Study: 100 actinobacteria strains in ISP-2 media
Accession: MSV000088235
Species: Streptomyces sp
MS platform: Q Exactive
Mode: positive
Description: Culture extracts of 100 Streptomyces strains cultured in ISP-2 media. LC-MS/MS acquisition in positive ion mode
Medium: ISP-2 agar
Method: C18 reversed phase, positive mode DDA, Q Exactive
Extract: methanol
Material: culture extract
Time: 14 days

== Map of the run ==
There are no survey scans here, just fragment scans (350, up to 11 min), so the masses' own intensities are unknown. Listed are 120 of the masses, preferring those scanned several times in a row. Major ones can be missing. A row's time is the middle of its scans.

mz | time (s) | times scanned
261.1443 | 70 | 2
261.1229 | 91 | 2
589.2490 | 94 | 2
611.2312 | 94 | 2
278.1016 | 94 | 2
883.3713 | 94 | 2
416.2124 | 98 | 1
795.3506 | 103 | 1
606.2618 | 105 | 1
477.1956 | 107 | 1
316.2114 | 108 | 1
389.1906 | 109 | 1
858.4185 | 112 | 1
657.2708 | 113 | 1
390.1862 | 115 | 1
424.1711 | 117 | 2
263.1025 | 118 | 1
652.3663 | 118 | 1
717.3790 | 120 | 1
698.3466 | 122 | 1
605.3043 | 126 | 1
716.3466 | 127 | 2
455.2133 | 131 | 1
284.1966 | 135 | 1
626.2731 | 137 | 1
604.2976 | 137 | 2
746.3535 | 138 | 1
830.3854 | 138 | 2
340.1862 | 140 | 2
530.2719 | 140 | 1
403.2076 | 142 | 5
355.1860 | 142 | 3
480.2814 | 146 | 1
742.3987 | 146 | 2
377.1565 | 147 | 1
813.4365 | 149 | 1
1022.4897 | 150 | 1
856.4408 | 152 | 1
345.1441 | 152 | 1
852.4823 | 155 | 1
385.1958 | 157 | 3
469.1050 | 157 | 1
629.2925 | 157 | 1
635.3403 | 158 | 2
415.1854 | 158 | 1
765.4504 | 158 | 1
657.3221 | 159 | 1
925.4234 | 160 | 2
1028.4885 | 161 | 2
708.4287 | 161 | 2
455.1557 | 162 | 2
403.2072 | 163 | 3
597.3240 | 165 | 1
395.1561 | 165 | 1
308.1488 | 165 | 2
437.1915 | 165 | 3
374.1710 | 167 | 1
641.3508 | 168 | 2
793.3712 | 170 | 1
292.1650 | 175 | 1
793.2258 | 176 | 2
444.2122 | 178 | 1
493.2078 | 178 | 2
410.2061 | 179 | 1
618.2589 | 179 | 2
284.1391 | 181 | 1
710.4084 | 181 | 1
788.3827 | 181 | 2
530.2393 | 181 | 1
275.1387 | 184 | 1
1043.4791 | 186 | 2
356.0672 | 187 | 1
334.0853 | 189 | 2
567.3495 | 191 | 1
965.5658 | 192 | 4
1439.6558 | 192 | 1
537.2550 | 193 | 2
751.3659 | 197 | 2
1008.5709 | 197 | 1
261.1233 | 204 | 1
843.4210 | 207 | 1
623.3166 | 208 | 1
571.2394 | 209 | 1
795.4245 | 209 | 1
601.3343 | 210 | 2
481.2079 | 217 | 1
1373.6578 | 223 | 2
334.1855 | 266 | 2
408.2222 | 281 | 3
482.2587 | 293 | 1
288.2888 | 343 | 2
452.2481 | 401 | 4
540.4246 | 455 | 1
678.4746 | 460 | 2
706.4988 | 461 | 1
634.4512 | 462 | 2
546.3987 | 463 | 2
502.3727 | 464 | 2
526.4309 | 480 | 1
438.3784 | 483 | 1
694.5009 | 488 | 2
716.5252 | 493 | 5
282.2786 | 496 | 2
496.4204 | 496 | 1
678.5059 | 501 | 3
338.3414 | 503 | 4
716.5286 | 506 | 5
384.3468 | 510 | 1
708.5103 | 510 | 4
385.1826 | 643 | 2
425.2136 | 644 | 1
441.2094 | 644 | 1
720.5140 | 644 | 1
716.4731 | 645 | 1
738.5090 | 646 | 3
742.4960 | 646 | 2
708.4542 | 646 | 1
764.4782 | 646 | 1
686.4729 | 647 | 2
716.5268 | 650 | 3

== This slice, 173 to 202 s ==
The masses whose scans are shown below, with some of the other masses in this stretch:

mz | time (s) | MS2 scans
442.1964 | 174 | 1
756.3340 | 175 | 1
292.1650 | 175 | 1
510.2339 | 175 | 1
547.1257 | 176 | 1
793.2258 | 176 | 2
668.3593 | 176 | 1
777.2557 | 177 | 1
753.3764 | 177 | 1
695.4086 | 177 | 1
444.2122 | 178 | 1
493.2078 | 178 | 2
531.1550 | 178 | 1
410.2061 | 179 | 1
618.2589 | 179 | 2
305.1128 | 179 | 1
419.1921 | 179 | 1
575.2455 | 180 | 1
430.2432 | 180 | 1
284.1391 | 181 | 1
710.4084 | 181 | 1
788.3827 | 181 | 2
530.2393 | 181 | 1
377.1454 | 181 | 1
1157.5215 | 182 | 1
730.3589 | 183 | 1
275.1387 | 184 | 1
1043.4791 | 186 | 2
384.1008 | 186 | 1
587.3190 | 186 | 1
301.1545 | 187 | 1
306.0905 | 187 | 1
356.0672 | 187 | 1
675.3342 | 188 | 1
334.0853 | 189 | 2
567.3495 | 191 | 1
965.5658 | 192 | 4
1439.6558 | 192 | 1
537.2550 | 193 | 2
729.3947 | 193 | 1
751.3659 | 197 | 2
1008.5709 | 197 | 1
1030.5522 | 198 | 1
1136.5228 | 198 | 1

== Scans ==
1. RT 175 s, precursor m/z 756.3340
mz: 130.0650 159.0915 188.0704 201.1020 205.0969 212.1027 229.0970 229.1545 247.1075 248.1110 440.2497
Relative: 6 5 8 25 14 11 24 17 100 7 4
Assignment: Best formula C30H53N5O15S as [M+H]+; not identified further.
Assigned peaks: 247.1075 C13H15N2O3+; 229.1545 C11H21N2O3+; 212.1027 C9H14N3O3+; 205.0969 C11H13N2O2+; 201.1020 C12H13N2O+; 188.0704 C11H10NO2+; 159.0915 C10H11N2+; 130.0650 C9H8N+

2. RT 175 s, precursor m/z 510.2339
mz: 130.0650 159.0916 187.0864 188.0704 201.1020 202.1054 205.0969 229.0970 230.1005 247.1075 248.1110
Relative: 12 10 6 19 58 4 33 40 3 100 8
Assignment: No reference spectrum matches. Formula: undetermined. Low-mass fragments fit 159.0916 C10H11N2+, 130.0650 C9H8N+.

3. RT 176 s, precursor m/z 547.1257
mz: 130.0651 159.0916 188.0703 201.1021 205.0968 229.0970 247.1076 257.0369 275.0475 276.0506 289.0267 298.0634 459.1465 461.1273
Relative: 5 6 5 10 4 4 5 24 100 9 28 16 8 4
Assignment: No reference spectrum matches. Tentative formulas, best first: C17H27N2O18+, score 0.14. Low-mass fragments fit 159.0916 C10H11N2+, 130.0651 C9H8N+.

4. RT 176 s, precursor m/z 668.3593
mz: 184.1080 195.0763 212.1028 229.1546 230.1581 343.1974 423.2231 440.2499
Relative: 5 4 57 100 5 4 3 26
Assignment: Ion C30H50N7O10+, likely [M+H]+ of C30H49N7O10; structure open. Estimated probability 0.99. Likely class: Peptidomimetics.
Assigned peaks: 229.1546 C11H21N2O3+; 212.1028 C9H14N3O3+; 184.1080 C8H14N3O2+

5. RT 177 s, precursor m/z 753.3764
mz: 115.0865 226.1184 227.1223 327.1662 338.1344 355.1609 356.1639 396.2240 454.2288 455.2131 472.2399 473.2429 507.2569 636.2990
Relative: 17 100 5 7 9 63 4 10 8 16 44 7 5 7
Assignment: Ion C33H53N8O12+, likely [M+H]+ of C33H52N8O12; structure open. Estimated probability 0.87.
Assigned peaks: 226.1184 C10H16N3O3+; 115.0865 C5H11N2O+

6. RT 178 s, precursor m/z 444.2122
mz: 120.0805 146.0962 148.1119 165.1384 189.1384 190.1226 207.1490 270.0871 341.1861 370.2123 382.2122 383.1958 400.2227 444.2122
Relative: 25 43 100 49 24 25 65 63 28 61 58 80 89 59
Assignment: Ion formula probably C23H30N3O6+. Estimated probability 0.58.
Assigned peaks: 444.2122 precursor; 400.2227 C22H30N3O4+ loss of CO2; 383.1958 C22H27N2O4+ loss of CH3NO2; 382.2122 C22H28N3O3+ loss of CH2O3; 370.2123 C21H28N3O3+ loss of C2H2O3; 341.1861 C20H25N2O3+ loss of C3H5NO3; 270.0871 C14H12N3O3+ loss of C9H18O3; 207.1490 C12H19N2O+; 190.1226 C12H16NO+; 189.1384 C12H17N2+; 165.1384 C10H17N2+; 148.1119 C10H14N+; 146.0962 C10H12N+; 120.0805 C8H10N+

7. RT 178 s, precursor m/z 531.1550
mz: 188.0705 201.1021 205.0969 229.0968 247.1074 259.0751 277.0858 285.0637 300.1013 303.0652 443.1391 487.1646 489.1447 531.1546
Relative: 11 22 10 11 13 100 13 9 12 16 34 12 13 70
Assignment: Ion formula probably C32H23N2O6+. Estimated probability 0.77.
Assigned peaks: 531.1546 precursor; 489.1447 C30H21N2O5+ loss of C2H2O; 487.1646 C31H23N2O4+ loss of CO2; 443.1391 C29H19N2O3+ loss of C3H4O3; 303.0652 C19H11O4+; 300.1013 C20H14NO2+; 277.0858 C18H13O3+; 259.0751 C18H11O2+; 229.0968 C13H13N2O2+; 201.1021 C12H13N2O+; 188.0705 C11H10NO2+

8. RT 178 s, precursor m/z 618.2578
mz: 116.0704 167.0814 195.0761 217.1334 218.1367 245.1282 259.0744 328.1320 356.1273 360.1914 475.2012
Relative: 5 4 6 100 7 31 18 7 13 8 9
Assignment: Ion C29H40N5O8S+, likely [M+H]+ of C29H39N5O8S; structure open. Estimated probability 0.99. Likely class: Polypeptides.
Ranked candidates for C29H39N5O8S [M+H]+: CS(=O)CCC(NC(=O)C1CCC(=O)N1)C(=O)N1CCCC1C(=O)NC(Cc1ccccc1)C(=O)N1CCCC1C(=O)O (in silico) 0.14; not listed 0.86
Assigned peaks: 475.2012 C23H31N4O5S+ loss of C6H9NO3; 356.1273 C15H22N3O5S+; 245.1282 C14H17N2O2+; 217.1334 C13H17N2O+; 195.0761 C9H11N2O3+; 167.0814 C8H11N2O2+; 116.0704 C5H10NO2+

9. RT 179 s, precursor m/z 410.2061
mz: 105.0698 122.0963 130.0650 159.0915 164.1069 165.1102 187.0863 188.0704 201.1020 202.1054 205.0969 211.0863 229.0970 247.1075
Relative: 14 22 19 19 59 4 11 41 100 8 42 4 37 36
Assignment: Ion formula probably C23H28N3O4+. Estimated probability 0.73.
Assigned peaks: 247.1075 C13H15N2O3+ loss of C10H13NO; 229.0970 C13H13N2O2+ loss of C10H15NO2; 205.0969 C11H13N2O2+; 201.1020 C12H13N2O+; 188.0704 C11H10NO2+; 187.0863 C11H11N2O+; 164.1069 C10H14NO+; 159.0915 C10H11N2+; 130.0650 C9H8N+; 122.0963 C8H12N+; 105.0698 C8H9+

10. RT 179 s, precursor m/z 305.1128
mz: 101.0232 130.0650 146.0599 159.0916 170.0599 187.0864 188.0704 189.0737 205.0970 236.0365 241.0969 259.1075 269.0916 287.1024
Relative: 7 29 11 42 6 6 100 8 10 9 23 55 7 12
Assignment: Level 2: 2-(3-carboxypropanoylamino)-3-indol-3-ylpropanoic acid | C15H16N2O5 | [M+H]+ | C(Cc1c[nH]c2ccccc12)(NC(=O)CCC(=O)O)C(=O)O A positional isomer or stereoisomer could give the same spectrum. Belongs to Organic acids and derivatives > Carboxylic acids and derivatives.
Assigned peaks: 287.1024 C15H15N2O4+ loss of H2O; 269.0916 C15H13N2O3+ loss of 2 H2O; 259.1075 C14H15N2O3+ loss of CH2O2; 241.0969 C14H13N2O2+ loss of CH2O2 + H2O; 205.0970 C11H13N2O2+ loss of C4H4O3; 188.0704 C11H10NO2+ loss of C4H7NO3; 187.0864 C11H11N2O+ loss of C4H6O4; 170.0599 C11H8NO+ loss of C4H9NO4; 159.0916 C10H11N2+ tryptophan immonium; 146.0599 C9H8NO+ loss of C6H9NO4; 130.0650 C9H8N+ indolylmethyl (quinolinium); 101.0232 C4H5O3+

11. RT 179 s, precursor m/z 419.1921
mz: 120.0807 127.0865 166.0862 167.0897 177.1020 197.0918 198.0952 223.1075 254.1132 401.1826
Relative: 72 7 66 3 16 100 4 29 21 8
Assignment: Ion C20H27N4O6+, likely [M+H]+ of C20H26N4O6; structure open. Estimated probability 0.95.
Assigned peaks: 401.1826 C20H25N4O5+ loss of H2O; 254.1132 C11H16N3O4+ loss of C9H11NO2; 223.1075 C11H15N2O3+ loss of C9H12N2O3; 197.0918 C9H13N2O3+; 177.1020 C10H13N2O+; 166.0862 C9H12NO2+; 127.0865 C6H11N2O+; 120.0807 C8H10N+

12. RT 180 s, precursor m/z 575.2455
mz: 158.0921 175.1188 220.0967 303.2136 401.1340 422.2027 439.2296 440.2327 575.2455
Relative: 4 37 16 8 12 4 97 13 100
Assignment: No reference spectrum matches. Formula: undetermined.

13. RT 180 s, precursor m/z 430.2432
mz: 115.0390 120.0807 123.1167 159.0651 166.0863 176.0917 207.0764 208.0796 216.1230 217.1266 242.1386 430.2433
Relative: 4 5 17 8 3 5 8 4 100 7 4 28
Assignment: Likely COC(=O)CCC(=O)OCCN1C(C)(C)CC(OC(=O)CCC(=O)OC)CC1(C)C (C21H35NO8, [M+H]+). Estimated probability 0.76. Likely class: Carboxylic acids and derivatives.
Ranked candidates for C21H35NO8 [M+H]+: COC(=O)CCC(=O)OCCN1C(C)(C)CC(OC(=O)CCC(=O)OC)CC1(C)C 0.76; not listed 0.24
Assigned peaks: 430.2433 precursor; 216.1230 C10H18NO4+; 176.0917 C7H14NO4+; 159.0651 C7H11O4+; 123.1167 C9H15+; 120.0807 C8H10N+

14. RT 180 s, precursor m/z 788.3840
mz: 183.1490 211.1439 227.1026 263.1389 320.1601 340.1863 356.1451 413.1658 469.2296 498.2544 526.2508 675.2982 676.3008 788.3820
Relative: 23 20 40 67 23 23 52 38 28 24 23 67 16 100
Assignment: Ion C37H54N7O12+, likely [M+H]+ of C37H53N7O12; structure open. Estimated probability 0.78.
Ranked candidates for C37H53N7O12 [M+H]+: CCC(C)C(N)C(=O)N1CCCC1C(=O)NC(CCC(=O)O)C(=O)NC(CCC(=O)O)C(=O)NCC(=O)N1CCCC1C(=O)NC(Cc1ccccc1)C(=O)O (in silico) 0.13; not listed 0.87
Assigned peaks: 788.3820 precursor; 675.2982 C31H43N6O11+ loss of C6H11NO; 526.2508 C23H36N5O9+; 263.1389 C14H19N2O3+; 227.1026 C10H15N2O4+; 211.1439 C11H19N2O2+; 183.1490 C10H19N2O+

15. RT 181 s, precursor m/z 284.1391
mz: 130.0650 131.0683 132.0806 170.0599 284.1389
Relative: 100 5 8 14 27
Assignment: [M+H]+ of cyclo(L-Trp-L-Pro) (C16H17N3O2); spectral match. C(c1c[nH]c2ccccc12)C1NC(=O)C2CCCN2C1=O Isomers are not excluded. Compound class: Organic acids and derivatives / Carboxylic acids and derivatives.
Assigned peaks: 284.1389 precursor; 170.0599 C11H8NO+ loss of C5H10N2O; 132.0806 C9H10N+ loss of C7H8N2O2; 130.0650 C9H8N+ indolylmethyl (quinolinium)

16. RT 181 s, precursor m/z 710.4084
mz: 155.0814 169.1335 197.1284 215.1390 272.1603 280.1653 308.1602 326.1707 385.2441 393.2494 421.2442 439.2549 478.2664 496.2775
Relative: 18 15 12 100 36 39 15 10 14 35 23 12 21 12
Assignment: Tentatively CC(C)CC(NC(=O)C(NC(=O)C1CCCN1C(=O)C(N)CCC(=O)O)C(C)C)C(=O)NCC(=O)N1CCCC1C(=O)NC(C(=O)O)C(C)C or a related isomer (C33H55N7O10, [M+H]+). Estimated probability 0.65. Likely class: Polypeptides.
Assigned peaks: 496.2775 C23H38N5O7+; 280.1653 C14H22N3O3+; 215.1390 C10H19N2O3+; 197.1284 C10H17N2O2+; 169.1335 C9H17N2O+; 155.0814 C7H11N2O2+

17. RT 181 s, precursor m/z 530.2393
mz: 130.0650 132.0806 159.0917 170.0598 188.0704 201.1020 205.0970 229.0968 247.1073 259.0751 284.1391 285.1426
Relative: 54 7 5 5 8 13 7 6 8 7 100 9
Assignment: Ion formula C29H32N5O5+; adduct and structure open. Estimated probability 0.95. Likely class: Carboxylic acids and derivatives.
Assigned peaks: 284.1391 C16H18N3O2+; 259.0751 C18H11O2+; 247.1073 C13H15N2O3+; 229.0968 C13H13N2O2+; 205.0970 C11H13N2O2+; 201.1020 C12H13N2O+; 188.0704 C11H10NO2+; 170.0598 C11H8NO+; 159.0917 C10H11N2+; 132.0806 C9H10N+; 130.0650 C9H8N+

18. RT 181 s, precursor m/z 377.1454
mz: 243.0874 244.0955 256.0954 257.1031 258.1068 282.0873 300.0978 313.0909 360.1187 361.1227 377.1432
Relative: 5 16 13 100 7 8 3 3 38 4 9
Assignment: Likely Riboflavin, Cc1cc2nc3c(=O)[nH]c(=O)nc-3n(CC(O)C(O)C(O)CO)c2cc1C (C17H20N4O6, [M+H]+). Estimated probability 0.73. Likely class: Pteridines and derivatives.
Ranked candidates for C17H20N4O6 [M+H]+: Riboflavin, Cc1cc2nc3c(=O)[nH]c(=O)nc-3n(CC(O)C(O)C(O)CO)c2cc1C 0.73; Cc1cc(CC(O)C(O)C(O)CO)c2nc3[nH]c(=O)[nH]c(=O)c3nc2c1C 0.05; not listed 0.22
Assigned peaks: 377.1432 precursor; 360.1187 C17H18N3O6+ loss of NH3; 282.0873 C15H12N3O3+

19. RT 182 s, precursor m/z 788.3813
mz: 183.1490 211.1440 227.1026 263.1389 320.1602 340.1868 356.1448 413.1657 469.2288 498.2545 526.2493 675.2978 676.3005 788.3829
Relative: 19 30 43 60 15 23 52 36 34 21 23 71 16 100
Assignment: Ion C37H54N7O12+, likely [M+H]+ of C37H53N7O12; structure open. Estimated probability 0.78.
Ranked candidates for C37H53N7O12 [M+H]+: CCC(C)C(N)C(=O)N1CCCC1C(=O)NC(CCC(=O)O)C(=O)NC(CCC(=O)O)C(=O)NCC(=O)N1CCCC1C(=O)NC(Cc1ccccc1)C(=O)O (in silico) 0.13; not listed 0.87
Assigned peaks: 788.3829 precursor; 675.2978 C31H43N6O11+ loss of C6H11NO; 263.1389 C14H19N2O3+; 227.1026 C10H15N2O4+; 211.1440 C11H19N2O2+; 183.1490 C10H19N2O+

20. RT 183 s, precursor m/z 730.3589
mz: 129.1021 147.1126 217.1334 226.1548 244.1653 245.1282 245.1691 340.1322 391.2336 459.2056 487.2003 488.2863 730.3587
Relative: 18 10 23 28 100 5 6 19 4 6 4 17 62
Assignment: Ion C35H52N7O8S+, likely [M+H]+ of C35H51N7O8S; structure open. Estimated probability 0.96.
Ranked candidates for C35H51N7O8S [M+H]+: CSCCC(NC(=O)C1CCC(=O)N1)C(=O)N1CCCC1C(=O)NC(Cc1ccccc1)C(=O)N1CCCC1C(=O)NC(CCCCN)C(=O)O (in silico) 0.23; not listed 0.77
Assigned peaks: 730.3587 precursor; 245.1282 C14H17N2O2+; 244.1653 C11H22N3O3+; 226.1548 C11H20N3O2+; 217.1334 C13H17N2O+; 147.1126 C6H15N2O2+; 129.1021 C6H13N2O+

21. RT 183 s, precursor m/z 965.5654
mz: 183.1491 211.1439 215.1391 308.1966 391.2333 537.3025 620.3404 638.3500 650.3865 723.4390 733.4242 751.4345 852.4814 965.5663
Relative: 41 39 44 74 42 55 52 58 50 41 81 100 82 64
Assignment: Ion C45H77N10O13+, likely [M+H]+ of C45H76N10O13; structure open. Estimated probability 0.85. Likely class: Polypeptides.
Ranked candidates for C45H76N10O13 [M+H]+: CCC(C)C(N)C(=O)N1CCCC1C(=O)N1CCCC1C(=O)NC(CC(C)C)C(=O)NC(C(=O)NC(CCC(N)=O)C(=O)NC(C(=O)N1CCCC1C(=O)NC(C(=O)O)C(C)C)C(C)O)C(C)O 0.51; not listed 0.49
Assigned peaks: 965.5663 precursor; 852.4814 C39H66N9O12+ loss of C6H11NO; 308.1966 C16H26N3O3+; 215.1391 C10H19N2O3+; 211.1439 C11H19N2O2+; 183.1491 C10H19N2O+

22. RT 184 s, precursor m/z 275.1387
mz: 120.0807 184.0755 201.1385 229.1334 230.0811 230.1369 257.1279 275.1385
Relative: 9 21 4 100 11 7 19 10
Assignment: Ion C15H19N2O3+, likely [M+H]+ of C15H18N2O3; structure open. Estimated probability 0.72. Likely class: Carboxylic acids and derivatives.
Assigned peaks: 275.1385 precursor; 257.1279 C15H17N2O2+ loss of H2O; 230.0811 C13H12NO3+ loss of C2H7N; 229.1334 C14H17N2O+ loss of CH2O2; 184.0755 C12H10NO+ loss of C3H9NO2; 120.0807 C8H10N+ loss of C7H9NO3

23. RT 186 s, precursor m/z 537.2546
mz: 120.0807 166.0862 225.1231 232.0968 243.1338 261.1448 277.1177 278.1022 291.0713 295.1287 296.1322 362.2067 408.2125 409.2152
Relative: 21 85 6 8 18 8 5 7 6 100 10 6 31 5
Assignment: Ion C25H37N4O9+, likely [M+H]+ of C25H36N4O9; structure open. Estimated probability 0.99. Likely class: Carboxylic acids and derivatives.
Assigned peaks: 408.2125 C20H30N3O6+ loss of C5H7NO3; 362.2067 C19H28N3O4+ loss of C6H9NO5; 295.1287 C14H19N2O5+; 278.1022 C14H16NO5+; 277.1177 C14H17N2O4+; 261.1448 C11H21N2O5+; 243.1338 C11H19N2O4+; 232.0968 C13H14NO3+; 225.1231 C11H17N2O3+; 166.0862 C9H12NO2+; 120.0807 C8H10N+

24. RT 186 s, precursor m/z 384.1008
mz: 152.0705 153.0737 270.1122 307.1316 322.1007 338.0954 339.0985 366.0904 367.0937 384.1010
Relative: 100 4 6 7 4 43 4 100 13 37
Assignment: Ion C19H18N3O4S+, likely [M+H]+ of C19H17N3O4S; structure open. Estimated probability 0.72.
Assigned peaks: 384.1010 precursor; 366.0904 C19H16N3O3S+ loss of H2O; 338.0954 C18H16N3O2S+ loss of CH2O2; 270.1122 C16H16NO3+ loss of C3H2N2OS; 152.0705 C8H10NO2+

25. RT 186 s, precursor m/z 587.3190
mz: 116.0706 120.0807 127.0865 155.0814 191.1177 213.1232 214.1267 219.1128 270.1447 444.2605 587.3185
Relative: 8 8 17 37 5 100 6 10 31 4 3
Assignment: Ion formula probably C29H43N6O7+. This scan alone may not settle the call. Estimated probability 0.69.
Ranked candidates for C29H42N6O7 [M+H]+: CC(C)CC(NC(=O)C1CCCN1C(=O)C(Cc1ccccc1)NC(=O)C1CCCN1C(=O)CN)C(=O)NCC(=O)O (in silico) 0.08; CCC(C)C(NC(=O)C1CCCN1C(=O)C(Cc1ccccc1)NC(=O)C1CCCN1C(=O)CN)C(=O)NCC(=O)O (in silico) 0.04; not listed 0.88
Assigned peaks: 587.3185 precursor; 270.1447 C12H20N3O4+; 219.1128 C12H15N2O2+; 213.1232 C10H17N2O3+; 191.1177 C11H15N2O+; 155.0814 C7H11N2O2+; 127.0865 C6H11N2O+; 120.0807 C8H10N+; 116.0706 C5H10NO2+

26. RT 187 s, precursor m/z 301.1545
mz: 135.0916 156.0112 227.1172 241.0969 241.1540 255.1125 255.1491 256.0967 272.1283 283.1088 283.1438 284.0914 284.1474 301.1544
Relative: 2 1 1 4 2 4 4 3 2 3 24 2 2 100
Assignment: Ion C17H21N2O3+, likely [M+H]+ of C17H20N2O3; structure open. Estimated probability 0.79.
Assigned peaks: 301.1544 precursor; 283.1438 C17H19N2O2+ loss of H2O; 272.1283 C16H18NO3+ loss of CH3N; 256.0967 C15H14NO3+ loss of C2H7N; 255.1491 C16H19N2O+ loss of CH2O2; 255.1125 C15H15N2O2+ loss of C2H6O; 241.0969 C14H13N2O2+ loss of C3H8O; 227.1172 C14H15N2O+ loss of C3H6O2; 135.0916 C8H11N2+ loss of C9H10O3

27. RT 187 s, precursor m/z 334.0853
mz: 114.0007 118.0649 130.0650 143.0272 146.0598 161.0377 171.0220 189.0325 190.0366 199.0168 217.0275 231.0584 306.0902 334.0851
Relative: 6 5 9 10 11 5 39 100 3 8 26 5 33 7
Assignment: Ion C15H16N3O4S+, likely [M+H]+ of C15H15N3O4S; structure open. Estimated probability 0.88. Likely class: Carboxylic acids and derivatives.
Ranked candidates for C15H15N3O4S [M+H]+: O=C(O)CNC(=O)C1CSC(c2c[nH]c3ccccc23)C(=O)N1 (in silico) 0.15; O=CN1C(C(=O)NCC(=O)O)CSC1c1c[nH]c2ccccc12 (in silico) 0.03; not listed 0.82
Assigned peaks: 334.0851 precursor; 306.0902 C14H16N3O3S+ loss of CO; 231.0584 C12H11N2OS+ loss of C3H5NO3; 217.0275 C7H9N2O4S+ loss of C8H7N; 199.0168 C7H7N2O3S+ loss of C8H9NO; 146.0598 C9H8NO+ loss of C6H8N2O3S; 143.0272 C5H7N2OS+ loss of C10H9NO3; 130.0650 C9H8N+; 118.0649 C8H8N+; 114.0007 C4H4NOS+

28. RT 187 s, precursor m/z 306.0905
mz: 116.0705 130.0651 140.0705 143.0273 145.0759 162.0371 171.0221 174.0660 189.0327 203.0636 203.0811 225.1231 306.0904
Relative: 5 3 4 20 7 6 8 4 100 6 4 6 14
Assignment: Ion formula probably C14H16N3O3S+. Estimated probability 0.51.
Assigned peaks: 306.0904 precursor; 203.0811 C11H11N2O2+ loss of C3H5NOS; 203.0636 C11H11N2S+ loss of C3H5NO3; 189.0327 C6H9N2O3S+ loss of C8H7N; 171.0221 C6H7N2O2S+ loss of C8H9NO; 162.0371 C9H8NS+ loss of C5H8N2O3; 145.0759 C9H9N2+ loss of C5H7NO3S; 143.0273 C5H7N2OS+ loss of C9H9NO2; 140.0705 C7H10NO2+ loss of C7H6N2OS; 116.0705 C5H10NO2+ loss of C9H6N2OS

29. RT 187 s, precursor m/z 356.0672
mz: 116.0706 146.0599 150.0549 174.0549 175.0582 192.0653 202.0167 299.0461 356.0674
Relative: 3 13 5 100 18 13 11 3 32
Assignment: Elutes with scan 27, and the two masses fit one molecule, C15H15N3O4S, as [M+H]+ there and [M+Na]+ here. That would make the ion C15H15N3NaO4S+.
Assigned peaks: 356.0674 precursor; 202.0167 C7H8NO4S+ loss of C8H7N2Na; 192.0653 C10H10NO3+ loss of C5H5N2NaOS; 174.0549 C10H8NO2+ loss of C5H7N2NaO2S; 150.0549 C8H8NO2+; 146.0599 C9H8NO+

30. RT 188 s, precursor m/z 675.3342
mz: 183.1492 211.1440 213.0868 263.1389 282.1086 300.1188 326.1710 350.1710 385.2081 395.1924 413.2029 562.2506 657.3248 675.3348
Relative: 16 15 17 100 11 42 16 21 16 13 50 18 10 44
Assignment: Ion C32H47N6O10+, likely [M+H]+ of C32H46N6O10; structure open. Estimated probability 0.94. Likely class: Peptidomimetics.
Assigned peaks: 675.3348 precursor; 657.3248 C32H45N6O9+ loss of H2O; 562.2506 C26H36N5O9+ loss of C6H11NO; 413.2029 C18H29N4O7+; 350.1710 C17H24N3O5+; 326.1710 C15H24N3O5+; 300.1188 C12H18N3O6+; 282.1086 C12H16N3O5+; 263.1389 C14H19N2O3+; 213.0868 C9H13N2O4+; 211.1440 C11H19N2O2+; 183.1492 C10H19N2O+

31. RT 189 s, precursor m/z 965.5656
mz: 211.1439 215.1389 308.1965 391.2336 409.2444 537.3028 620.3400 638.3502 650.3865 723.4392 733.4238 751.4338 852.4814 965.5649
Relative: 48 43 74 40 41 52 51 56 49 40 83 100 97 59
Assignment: Tentatively CCC(C)C(N)C(=O)N1CCCC1C(=O)N1CCCC1C(=O)NC(CC(C)C)C(=O)NC(C(=O)NC(CCC(N)=O)C(=O)NC(C(=O)N1CCCC1C(=O)NC(C(=O)O)C(C)C)C(C)O)C(C)O or a related isomer (C45H76N10O13, [M+H]+). Estimated probability 0.50. Likely class: Polypeptides.
Assigned peaks: 965.5649 precursor; 852.4814 C39H66N9O12+ loss of C6H11NO; 308.1965 C16H26N3O3+; 215.1389 C10H19N2O3+; 211.1439 C11H19N2O2+

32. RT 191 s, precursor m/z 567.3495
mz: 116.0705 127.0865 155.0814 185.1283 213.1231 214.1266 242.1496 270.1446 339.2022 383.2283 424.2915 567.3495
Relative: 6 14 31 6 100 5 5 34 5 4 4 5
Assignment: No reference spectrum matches. Formula: undetermined. Low-mass fragments fit 116.0705 C5H10NO2+.

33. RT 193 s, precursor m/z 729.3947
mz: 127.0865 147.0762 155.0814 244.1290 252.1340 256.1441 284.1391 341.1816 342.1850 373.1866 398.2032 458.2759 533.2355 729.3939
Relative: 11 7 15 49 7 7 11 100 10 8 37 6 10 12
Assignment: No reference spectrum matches. Formula: undetermined. Low-mass fragments fit 147.0762 C5H11N2O3+.

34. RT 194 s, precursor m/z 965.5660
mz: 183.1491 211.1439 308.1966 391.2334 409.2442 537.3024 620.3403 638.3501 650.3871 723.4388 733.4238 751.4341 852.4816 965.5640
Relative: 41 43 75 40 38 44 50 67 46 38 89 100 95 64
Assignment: Tentatively CCC(C)C(N)C(=O)N1CCCC1C(=O)N1CCCC1C(=O)NC(CC(C)C)C(=O)NC(C(=O)NC(CCC(N)=O)C(=O)NC(C(=O)N1CCCC1C(=O)NC(C(=O)O)C(C)C)C(C)O)C(C)O or a related isomer (C45H76N10O13, [M+H]+). Estimated probability 0.50. Likely class: Polypeptides.
Assigned peaks: 965.5640 precursor; 852.4816 C39H66N9O12+ loss of C6H11NO; 308.1966 C16H26N3O3+; 211.1439 C11H19N2O2+; 183.1491 C10H19N2O+

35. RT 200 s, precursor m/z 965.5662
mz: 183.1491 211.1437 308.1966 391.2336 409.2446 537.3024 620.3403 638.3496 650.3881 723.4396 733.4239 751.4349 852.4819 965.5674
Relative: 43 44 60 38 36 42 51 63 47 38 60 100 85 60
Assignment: Ion C45H77N10O13+, likely [M+H]+ of C45H76N10O13; structure open. Estimated probability 0.85. Likely class: Polypeptides.
Ranked candidates for C45H76N10O13 [M+H]+: CCC(C)C(N)C(=O)N1CCCC1C(=O)N1CCCC1C(=O)NC(CC(C)C)C(=O)NC(C(=O)NC(CCC(N)=O)C(=O)NC(C(=O)N1CCCC1C(=O)NC(C(=O)O)C(C)C)C(C)O)C(C)O 0.51; not listed 0.49
Assigned peaks: 965.5674 precursor; 308.1966 C16H26N3O3+; 211.1437 C11H19N2O2+; 183.1491 C10H19N2O+

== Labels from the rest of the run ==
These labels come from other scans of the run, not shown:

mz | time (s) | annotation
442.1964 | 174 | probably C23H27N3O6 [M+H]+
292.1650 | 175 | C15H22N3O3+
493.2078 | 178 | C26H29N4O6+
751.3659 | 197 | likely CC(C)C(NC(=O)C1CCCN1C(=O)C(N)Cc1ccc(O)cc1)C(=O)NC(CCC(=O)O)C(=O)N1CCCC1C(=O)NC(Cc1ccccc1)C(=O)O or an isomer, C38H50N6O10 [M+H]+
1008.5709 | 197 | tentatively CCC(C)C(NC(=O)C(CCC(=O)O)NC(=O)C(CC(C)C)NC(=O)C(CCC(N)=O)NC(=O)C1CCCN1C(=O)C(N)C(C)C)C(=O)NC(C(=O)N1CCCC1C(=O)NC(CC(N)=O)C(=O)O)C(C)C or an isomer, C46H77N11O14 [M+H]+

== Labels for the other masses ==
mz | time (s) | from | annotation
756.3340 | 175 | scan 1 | probably C30H53N5O15S [M+H]+
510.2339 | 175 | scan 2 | unlabelled
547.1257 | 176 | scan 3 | unlabelled
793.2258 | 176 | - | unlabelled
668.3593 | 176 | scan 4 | probably C30H49N7O10 [M+H]+
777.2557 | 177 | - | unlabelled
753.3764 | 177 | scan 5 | probably C33H52N8O12 [M+H]+
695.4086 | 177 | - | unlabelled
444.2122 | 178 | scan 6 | tentatively C23H30N3O6+
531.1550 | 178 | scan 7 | tentatively C32H23N2O6+
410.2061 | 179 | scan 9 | tentatively C23H28N3O4+
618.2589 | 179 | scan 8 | probably C29H39N5O8S [M+H]+
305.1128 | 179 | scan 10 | putatively 2-(3-carboxypropanoylamino)-3-indol-3-ylpropanoic acid, C15H16N2O5 [M+H]+
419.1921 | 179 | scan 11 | probably C20H26N4O6 [M+H]+
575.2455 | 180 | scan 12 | unlabelled
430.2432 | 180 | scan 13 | likely COC(=O)CCC(=O)OCCN1C(C)(C)CC(OC(=O)CCC(=O)OC)CC1(C)C, C21H35NO8 [M+H]+, usually a lab contaminant
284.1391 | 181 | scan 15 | putatively cyclo(L-Trp-L-Pro), C16H17N3O2 [M+H]+
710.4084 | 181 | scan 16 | tentatively CC(C)CC(NC(=O)C(NC(=O)C1CCCN1C(=O)C(N)CCC(=O)O)C(C)C)C(=O)NCC(=O)N1CCCC1C(=O)NC(C(=O)O)C(C)C or an isomer, C33H55N7O10 [M+H]+
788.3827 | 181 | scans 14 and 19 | probably C37H53N7O12 [M+H]+
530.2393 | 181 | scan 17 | C29H32N5O5+
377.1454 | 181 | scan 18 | likely Riboflavin, C17H20N4O6 [M+H]+
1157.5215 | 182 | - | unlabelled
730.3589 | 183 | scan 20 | probably C35H51N7O8S [M+H]+
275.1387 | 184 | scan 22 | probably C15H18N2O3 [M+H]+
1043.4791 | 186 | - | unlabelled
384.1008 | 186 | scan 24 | probably C19H17N3O4S [M+H]+
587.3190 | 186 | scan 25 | tentatively C29H43N6O7+
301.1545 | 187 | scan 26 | probably C17H20N2O3 [M+H]+
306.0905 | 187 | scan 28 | tentatively C14H16N3O3S+
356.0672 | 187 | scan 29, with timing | probably [M+Na]+ of the molecule that gives 334.0853 (C15H15N3O4S)
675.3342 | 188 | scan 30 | probably C32H46N6O10 [M+H]+
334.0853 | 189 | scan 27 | probably C15H15N3O4S [M+H]+
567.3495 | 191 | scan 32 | unlabelled
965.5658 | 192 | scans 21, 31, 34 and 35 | tentatively CCC(C)C(N)C(=O)N1CCCC1C(=O)N1CCCC1C(=O)NC(CC(C)C)C(=O)NC(C(=O)NC(CCC(N)=O)C(=O)NC(C(=O)N1CCCC1C(=O)NC(C(=O)O)C(C)C)C(C)O)C(C)O or an isomer, C45H76N10O13 [M+H]+
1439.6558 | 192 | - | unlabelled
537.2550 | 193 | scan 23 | probably C25H36N4O9 [M+H]+
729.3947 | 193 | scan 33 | unlabelled
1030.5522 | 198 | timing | probably [M+Na]+ of the molecule that gives 1008.5709 (C46H77N11O14)
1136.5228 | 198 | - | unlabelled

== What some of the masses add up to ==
- At 189 s, 2 masses probably come from one molecule, C15H15N3O4S: 334.0853 [M+H]+ and 356.0672 [M+Na]+.
- At 197 s, 2 masses probably come from one molecule, tentatively CCC(C)C(NC(=O)C(CCC(=O)O)NC(=O)C(CC(C)C)NC(=O)C(CCC(N)=O)NC(=O)C1CCCN1C(=O)C(N)C(C)C)C(=O)NC(C(=O)N1CCCC1C(=O)NC(CC(N)=O)C(=O)O)C(C)C or an isomer (C46H77N11O14): 1008.5709 [M+H]+ and 1030.5522 [M+Na]+.